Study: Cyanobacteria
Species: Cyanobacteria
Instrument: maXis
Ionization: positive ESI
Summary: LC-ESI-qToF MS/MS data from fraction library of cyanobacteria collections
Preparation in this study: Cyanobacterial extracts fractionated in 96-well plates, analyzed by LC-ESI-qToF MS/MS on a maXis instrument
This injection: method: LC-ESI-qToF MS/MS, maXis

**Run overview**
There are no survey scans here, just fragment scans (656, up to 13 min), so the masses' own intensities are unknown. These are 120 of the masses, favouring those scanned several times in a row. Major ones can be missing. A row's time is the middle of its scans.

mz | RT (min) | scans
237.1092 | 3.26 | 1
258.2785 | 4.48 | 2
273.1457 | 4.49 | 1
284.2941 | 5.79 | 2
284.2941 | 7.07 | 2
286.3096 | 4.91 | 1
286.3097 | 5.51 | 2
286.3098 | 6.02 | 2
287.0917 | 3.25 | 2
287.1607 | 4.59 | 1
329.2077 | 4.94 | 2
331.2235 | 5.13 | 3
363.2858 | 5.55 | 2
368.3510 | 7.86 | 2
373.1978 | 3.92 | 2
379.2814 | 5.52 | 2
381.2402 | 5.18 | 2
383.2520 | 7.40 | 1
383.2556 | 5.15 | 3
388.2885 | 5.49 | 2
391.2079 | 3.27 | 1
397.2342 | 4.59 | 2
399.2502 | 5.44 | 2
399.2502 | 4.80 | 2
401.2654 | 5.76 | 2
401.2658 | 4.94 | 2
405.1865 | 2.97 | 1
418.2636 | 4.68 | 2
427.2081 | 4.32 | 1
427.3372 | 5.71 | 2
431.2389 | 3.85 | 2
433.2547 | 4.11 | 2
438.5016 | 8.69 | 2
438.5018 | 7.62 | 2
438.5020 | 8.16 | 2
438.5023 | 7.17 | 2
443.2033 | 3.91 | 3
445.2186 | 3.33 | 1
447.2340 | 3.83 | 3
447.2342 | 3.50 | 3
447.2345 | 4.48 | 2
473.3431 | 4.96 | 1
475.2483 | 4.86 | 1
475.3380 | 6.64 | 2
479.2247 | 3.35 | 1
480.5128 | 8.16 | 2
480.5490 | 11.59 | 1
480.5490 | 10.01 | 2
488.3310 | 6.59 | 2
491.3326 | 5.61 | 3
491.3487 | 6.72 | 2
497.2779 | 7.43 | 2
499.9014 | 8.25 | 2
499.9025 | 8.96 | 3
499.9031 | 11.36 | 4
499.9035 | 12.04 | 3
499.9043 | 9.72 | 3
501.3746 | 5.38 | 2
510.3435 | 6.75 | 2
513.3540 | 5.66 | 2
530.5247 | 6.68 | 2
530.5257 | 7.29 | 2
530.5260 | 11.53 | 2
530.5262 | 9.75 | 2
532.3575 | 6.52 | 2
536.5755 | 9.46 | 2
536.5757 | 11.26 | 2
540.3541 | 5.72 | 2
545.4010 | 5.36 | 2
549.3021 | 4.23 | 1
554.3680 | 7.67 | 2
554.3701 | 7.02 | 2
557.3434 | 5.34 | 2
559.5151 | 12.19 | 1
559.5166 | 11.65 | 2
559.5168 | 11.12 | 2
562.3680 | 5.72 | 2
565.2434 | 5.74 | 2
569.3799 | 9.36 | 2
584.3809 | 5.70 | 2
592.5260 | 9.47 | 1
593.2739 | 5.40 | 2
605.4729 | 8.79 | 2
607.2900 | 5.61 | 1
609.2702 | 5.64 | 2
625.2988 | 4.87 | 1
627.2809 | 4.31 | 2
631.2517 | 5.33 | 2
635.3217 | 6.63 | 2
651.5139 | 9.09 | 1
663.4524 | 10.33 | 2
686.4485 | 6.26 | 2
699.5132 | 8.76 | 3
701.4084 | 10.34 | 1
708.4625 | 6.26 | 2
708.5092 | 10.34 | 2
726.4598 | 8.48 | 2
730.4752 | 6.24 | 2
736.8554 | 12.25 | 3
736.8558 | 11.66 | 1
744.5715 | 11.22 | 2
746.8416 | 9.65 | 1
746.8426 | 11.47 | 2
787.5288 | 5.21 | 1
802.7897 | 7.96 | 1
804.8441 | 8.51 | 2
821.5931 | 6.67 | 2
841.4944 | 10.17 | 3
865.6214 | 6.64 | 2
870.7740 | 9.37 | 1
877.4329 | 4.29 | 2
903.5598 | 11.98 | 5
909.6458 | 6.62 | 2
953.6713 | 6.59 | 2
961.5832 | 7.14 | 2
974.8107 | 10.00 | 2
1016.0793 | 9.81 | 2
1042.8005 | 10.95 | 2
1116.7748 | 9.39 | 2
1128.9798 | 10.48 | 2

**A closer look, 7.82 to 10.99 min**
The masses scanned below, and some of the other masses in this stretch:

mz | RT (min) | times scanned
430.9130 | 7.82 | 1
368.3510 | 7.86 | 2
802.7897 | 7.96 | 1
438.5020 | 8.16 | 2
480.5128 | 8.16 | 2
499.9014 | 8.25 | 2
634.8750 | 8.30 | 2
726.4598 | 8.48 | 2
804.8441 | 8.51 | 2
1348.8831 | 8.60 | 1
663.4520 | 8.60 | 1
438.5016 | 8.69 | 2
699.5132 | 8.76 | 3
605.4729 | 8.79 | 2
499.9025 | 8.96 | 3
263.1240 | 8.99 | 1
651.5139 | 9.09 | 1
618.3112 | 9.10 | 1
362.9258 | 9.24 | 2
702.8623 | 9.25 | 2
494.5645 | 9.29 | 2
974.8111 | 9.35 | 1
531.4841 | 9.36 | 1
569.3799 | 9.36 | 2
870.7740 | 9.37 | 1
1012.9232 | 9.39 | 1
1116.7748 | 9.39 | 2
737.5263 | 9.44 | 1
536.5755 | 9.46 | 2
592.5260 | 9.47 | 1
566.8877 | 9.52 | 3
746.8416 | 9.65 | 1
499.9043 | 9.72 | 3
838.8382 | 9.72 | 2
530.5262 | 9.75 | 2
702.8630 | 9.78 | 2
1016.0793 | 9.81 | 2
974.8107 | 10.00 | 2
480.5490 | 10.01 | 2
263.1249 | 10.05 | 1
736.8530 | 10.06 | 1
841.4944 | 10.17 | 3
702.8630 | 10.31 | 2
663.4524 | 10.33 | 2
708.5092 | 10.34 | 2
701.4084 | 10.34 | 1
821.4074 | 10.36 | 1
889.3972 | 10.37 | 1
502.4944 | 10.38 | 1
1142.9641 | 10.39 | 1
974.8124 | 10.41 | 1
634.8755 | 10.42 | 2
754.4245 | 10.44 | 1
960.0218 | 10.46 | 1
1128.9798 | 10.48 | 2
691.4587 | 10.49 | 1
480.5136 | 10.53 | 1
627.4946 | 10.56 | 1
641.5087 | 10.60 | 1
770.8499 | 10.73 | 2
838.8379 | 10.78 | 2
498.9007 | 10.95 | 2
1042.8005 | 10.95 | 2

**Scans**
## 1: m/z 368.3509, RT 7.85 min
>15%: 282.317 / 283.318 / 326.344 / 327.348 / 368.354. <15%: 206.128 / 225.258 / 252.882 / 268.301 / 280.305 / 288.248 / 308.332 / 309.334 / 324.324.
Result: Ion formula C23H46NO2+; adduct and structure open. Confidence 0.99.
Peak assignments: 368.354: precursor; 326.344: C21H44NO+ loss of C2H2O; 324.324: C21H42NO+ loss of C2H4O; 308.332: C21H42N+ loss of C2H4O2; 282.317: C19H40N+ loss of C4H6O2; 268.301: C18H38N+ loss of C5H8O2; 225.258: C16H33+ loss of C7H13NO2

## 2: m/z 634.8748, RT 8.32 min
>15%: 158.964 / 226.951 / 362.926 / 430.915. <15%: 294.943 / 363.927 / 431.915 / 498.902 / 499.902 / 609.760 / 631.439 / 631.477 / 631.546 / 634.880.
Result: Reads as salt cluster ion. Confidence 0.80.

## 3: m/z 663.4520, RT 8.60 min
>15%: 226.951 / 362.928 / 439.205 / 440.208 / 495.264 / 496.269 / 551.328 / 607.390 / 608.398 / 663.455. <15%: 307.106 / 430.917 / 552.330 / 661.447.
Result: Ion formula C42H64O4P+; adduct and structure open. Confidence 0.98.
Chance of each structure for C42H63O4P [M+H]+: Tris(2,4-di-tert-butylphenyl)phosphate, CC(C)(C)c1ccc(OP(=O)(Oc2ccc(C(C)(C)C)cc2C(C)(C)C)Oc2ccc(C(C)(C)C)cc2C(C)(C)C)c(C(C)(C)C)c1: 0.22; other: 0.78
Peak assignments: 663.455: precursor; 607.390: C38H56O4P+ loss of C4H8; 551.328: C34H48O4P+ loss of C8H16; 495.264: C30H40O4P+ loss of C12H24; 439.205: C26H32O4P+; 307.106: C16H20O4P+

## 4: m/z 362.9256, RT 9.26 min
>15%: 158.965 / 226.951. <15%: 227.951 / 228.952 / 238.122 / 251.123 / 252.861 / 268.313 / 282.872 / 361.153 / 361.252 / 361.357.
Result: Reads as salt cluster ion. Confidence 0.80.

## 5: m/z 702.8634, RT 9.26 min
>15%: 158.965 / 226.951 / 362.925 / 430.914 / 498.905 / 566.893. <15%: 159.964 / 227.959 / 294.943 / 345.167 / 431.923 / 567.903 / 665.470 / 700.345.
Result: Reads as salt cluster ion. Confidence 0.91.

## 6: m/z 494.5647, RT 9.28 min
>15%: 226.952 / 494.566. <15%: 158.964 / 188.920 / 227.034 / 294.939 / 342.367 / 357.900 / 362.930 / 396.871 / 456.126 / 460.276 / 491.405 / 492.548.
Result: Tentative composition C34H72N+. A better scan would help confirm this.

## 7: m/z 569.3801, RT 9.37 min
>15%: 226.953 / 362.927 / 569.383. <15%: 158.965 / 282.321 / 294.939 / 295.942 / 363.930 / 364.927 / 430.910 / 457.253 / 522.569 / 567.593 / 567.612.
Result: Ion formula C33H54NaO6+; adduct and structure open. Another ion of the same compound would help confirm this.

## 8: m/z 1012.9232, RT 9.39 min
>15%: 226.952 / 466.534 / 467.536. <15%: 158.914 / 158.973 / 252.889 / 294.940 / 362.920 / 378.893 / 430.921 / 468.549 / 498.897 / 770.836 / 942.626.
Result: Tentative composition C65H122NO6+. Confidence 0.65.
Peak assignments: 466.534: C32H68N+

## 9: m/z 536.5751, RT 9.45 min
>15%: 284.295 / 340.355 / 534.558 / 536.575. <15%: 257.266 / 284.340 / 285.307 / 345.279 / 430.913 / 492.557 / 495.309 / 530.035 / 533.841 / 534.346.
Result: Tentative composition C36H74NO+.

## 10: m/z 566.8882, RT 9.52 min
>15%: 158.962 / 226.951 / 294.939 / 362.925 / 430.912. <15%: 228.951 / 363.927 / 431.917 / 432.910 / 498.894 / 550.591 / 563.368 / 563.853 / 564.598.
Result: Reads as salt cluster ion. Confidence 0.80.

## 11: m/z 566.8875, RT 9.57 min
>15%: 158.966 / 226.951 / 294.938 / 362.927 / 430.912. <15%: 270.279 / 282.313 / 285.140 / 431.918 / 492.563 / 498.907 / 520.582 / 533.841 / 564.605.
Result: Reads as salt cluster ion. Confidence 0.80.

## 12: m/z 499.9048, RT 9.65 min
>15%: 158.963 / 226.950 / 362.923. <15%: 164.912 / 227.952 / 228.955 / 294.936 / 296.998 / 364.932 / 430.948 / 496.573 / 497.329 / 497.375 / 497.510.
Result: Reads as inorganic or metal-containing ion. Confidence 0.80.

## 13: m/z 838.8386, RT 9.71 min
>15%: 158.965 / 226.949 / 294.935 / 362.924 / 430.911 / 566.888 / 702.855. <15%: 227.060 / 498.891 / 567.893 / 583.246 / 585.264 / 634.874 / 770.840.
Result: Reads as salt cluster ion. Confidence 0.77.

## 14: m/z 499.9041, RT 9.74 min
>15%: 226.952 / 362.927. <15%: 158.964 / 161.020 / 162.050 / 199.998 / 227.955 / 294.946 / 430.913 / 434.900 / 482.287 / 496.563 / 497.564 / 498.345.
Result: Reads as inorganic or metal-containing ion. Confidence 0.80.

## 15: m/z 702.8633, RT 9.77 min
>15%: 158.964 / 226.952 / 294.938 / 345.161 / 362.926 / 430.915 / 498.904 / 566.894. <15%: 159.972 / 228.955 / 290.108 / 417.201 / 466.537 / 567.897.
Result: Reads as salt cluster ion. A better scan would help confirm this. Confidence 0.89.

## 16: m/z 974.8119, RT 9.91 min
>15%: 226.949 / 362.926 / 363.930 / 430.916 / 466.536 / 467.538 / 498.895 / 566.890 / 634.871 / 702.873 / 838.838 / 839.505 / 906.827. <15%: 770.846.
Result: Tentative composition C63H108NO6+. Some main peaks are unassigned, so the spectrum may be mixed.

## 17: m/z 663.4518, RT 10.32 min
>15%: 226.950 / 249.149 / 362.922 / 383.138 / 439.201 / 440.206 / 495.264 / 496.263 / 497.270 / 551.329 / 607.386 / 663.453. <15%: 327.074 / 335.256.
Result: Ion formula C42H64O4P+; adduct and structure open. Confidence 0.98.
Chance of each structure for C42H63O4P [M+H]+: Tris(2,4-di-tert-butylphenyl)phosphate, CC(C)(C)c1ccc(OP(=O)(Oc2ccc(C(C)(C)C)cc2C(C)(C)C)Oc2ccc(C(C)(C)C)cc2C(C)(C)C)c(C(C)(C)C)c1: 0.22; tris(2,6-ditert-butylphenyl) phosphate, CC(C)(C)c1cccc(C(C)(C)C)c1OP(=O)(Oc1c(C(C)(C)C)cccc1C(C)(C)C)Oc1c(C(C)(C)C)cccc1C(C)(C)C: 0.04; other: 0.74
Peak assignments: 663.453: precursor; 607.386: C38H56O4P+ loss of C4H8; 551.329: C34H48O4P+ loss of C8H16; 495.264: C30H40O4P+ loss of C12H24; 439.201: C26H32O4P+; 383.138: C22H24O4P+; 327.074: C18H16O4P+

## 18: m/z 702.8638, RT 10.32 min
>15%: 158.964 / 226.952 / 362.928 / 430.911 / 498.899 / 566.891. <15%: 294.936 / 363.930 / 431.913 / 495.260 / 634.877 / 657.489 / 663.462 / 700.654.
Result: Reads as salt cluster ion. Confidence 0.91.

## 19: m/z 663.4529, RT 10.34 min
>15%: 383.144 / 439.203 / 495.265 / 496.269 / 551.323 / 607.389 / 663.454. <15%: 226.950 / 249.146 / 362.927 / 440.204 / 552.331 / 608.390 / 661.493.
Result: [M+H]+ of C42H63O4P, probably Tris(2,4-di-tert-butylphenyl)phosphate, CC(C)(C)c1ccc(OP(=O)(Oc2ccc(C(C)(C)C)cc2C(C)(C)C)Oc2ccc(C(C)(C)C)cc2C(C)(C)C)c(C(C)(C)C)c1. Confidence 0.78. Likely class: Organic phosphoric acids and derivatives.
Chance of each structure for C42H63O4P [M+H]+: Tris(2,4-di-tert-butylphenyl)phosphate, CC(C)(C)c1ccc(OP(=O)(Oc2ccc(C(C)(C)C)cc2C(C)(C)C)Oc2ccc(C(C)(C)C)cc2C(C)(C)C)c(C(C)(C)C)c1: 0.78; other: 0.22
Peak assignments: 663.454: precursor; 607.389: C38H56O4P+ loss of C4H8; 551.323: C34H48O4P+ loss of C8H16; 495.265: C30H40O4P+ loss of C12H24; 439.203: C26H32O4P+; 383.144: C22H24O4P+

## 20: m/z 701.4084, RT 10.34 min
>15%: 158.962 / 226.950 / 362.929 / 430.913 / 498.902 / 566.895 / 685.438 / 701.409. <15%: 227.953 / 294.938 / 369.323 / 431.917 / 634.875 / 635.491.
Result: Comes out with scan 19, and together they fit one molecule, C42H63O4P, as [M+H]+ there and [M+K]+ here. So this ion is probably C42H63KO4P+.

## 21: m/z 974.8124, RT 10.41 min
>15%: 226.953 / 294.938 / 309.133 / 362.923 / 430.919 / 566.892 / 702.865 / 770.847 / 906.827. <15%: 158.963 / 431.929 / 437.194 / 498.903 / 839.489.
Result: Tentative composition C63H108NO6+. Some main peaks are unassigned, so the spectrum may be mixed.

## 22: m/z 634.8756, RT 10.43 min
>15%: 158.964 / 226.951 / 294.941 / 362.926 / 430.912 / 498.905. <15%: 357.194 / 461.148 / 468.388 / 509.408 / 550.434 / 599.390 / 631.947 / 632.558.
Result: Reads as salt cluster ion. Confidence 0.80.

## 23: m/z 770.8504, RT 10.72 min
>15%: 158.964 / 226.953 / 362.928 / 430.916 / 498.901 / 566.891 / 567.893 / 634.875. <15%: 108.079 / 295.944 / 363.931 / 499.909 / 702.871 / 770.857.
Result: Reads as salt cluster ion. Confidence 0.90.

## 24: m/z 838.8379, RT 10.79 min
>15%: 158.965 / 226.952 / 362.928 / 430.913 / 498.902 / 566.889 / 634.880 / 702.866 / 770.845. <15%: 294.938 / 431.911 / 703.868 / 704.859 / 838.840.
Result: Reads as salt cluster ion. Confidence 0.92.

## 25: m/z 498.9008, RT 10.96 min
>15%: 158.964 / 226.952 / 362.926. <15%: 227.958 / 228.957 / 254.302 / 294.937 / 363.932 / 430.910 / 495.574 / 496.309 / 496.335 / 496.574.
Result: Reads as salt cluster ion. Confidence 0.80.

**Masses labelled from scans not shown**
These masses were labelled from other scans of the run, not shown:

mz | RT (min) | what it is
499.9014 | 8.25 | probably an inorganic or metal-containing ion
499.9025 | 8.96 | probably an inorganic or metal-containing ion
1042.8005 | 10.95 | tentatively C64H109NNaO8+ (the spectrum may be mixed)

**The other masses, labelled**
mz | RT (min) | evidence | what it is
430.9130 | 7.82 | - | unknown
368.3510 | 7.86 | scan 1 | C23H46NO2+
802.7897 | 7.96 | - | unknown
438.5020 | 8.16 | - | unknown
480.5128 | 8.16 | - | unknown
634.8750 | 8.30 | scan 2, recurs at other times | probably a salt cluster ion (perhaps background, or a peak's tail)
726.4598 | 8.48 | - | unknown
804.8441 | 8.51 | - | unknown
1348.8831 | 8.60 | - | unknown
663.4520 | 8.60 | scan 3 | C42H64O4P+
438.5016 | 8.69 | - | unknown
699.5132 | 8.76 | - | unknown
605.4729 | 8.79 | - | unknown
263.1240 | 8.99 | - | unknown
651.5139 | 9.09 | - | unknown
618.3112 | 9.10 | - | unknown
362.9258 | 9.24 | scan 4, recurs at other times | probably a salt cluster ion (perhaps background, or a peak's tail)
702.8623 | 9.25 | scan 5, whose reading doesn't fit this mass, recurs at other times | unknown (perhaps background, or a peak's tail)
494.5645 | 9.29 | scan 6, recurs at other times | tentatively C34H72N+ (perhaps background, or a peak's tail)
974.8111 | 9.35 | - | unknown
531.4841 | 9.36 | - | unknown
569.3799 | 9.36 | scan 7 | probably C33H54NaO6+
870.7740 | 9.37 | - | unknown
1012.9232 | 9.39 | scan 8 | tentatively C65H122NO6+
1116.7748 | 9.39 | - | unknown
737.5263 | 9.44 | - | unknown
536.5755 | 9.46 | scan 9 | tentatively C36H74NO+
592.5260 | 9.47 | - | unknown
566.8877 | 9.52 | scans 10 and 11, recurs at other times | probably a salt cluster ion (perhaps background, or a peak's tail)
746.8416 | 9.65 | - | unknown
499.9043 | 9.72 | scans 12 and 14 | probably an inorganic or metal-containing ion
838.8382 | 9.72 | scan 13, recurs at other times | probably a salt cluster ion (perhaps background, or a peak's tail)
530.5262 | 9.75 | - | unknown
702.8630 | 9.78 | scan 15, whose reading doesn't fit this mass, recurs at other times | unknown (perhaps background, or a peak's tail)
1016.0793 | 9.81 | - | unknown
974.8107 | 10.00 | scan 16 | tentatively C63H108NO6+ (the spectrum may be mixed)
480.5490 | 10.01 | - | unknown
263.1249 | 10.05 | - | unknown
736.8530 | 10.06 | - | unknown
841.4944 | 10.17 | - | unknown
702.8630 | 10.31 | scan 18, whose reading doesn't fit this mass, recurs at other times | unknown (perhaps background, or a peak's tail)
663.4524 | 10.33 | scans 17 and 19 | likely Tris(2,4-di-tert-butylphenyl)phosphate, C42H63O4P [M+H]+, usually a lab contaminant
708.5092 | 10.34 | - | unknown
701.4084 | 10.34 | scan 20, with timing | probably [M+K]+ of the molecule that gives 663.4524 (likely Tris(2,4-di-tert-butylphenyl)phosphate), usually a lab contaminant
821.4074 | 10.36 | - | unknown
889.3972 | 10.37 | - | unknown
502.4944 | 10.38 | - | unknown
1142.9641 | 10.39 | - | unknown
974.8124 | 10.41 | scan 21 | tentatively C63H108NO6+ (the spectrum may be mixed)
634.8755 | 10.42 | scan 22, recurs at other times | probably a salt cluster ion (perhaps background, or a peak's tail)
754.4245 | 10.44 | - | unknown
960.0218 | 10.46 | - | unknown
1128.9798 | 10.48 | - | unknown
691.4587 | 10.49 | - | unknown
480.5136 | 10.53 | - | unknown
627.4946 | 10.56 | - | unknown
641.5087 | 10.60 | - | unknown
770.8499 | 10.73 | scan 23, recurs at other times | probably a salt cluster ion (perhaps background, or a peak's tail)
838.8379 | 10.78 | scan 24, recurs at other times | probably a salt cluster ion (perhaps background, or a peak's tail)
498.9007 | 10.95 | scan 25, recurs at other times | probably a salt cluster ion (perhaps background, or a peak's tail)

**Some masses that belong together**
- At 10.33 min, 2 masses probably come from one molecule, likely Tris(2,4-di-tert-butylphenyl)phosphate (C42H63O4P), usually a lab contaminant: 663.4524 [M+H]+ and 701.4084 [M+K]+.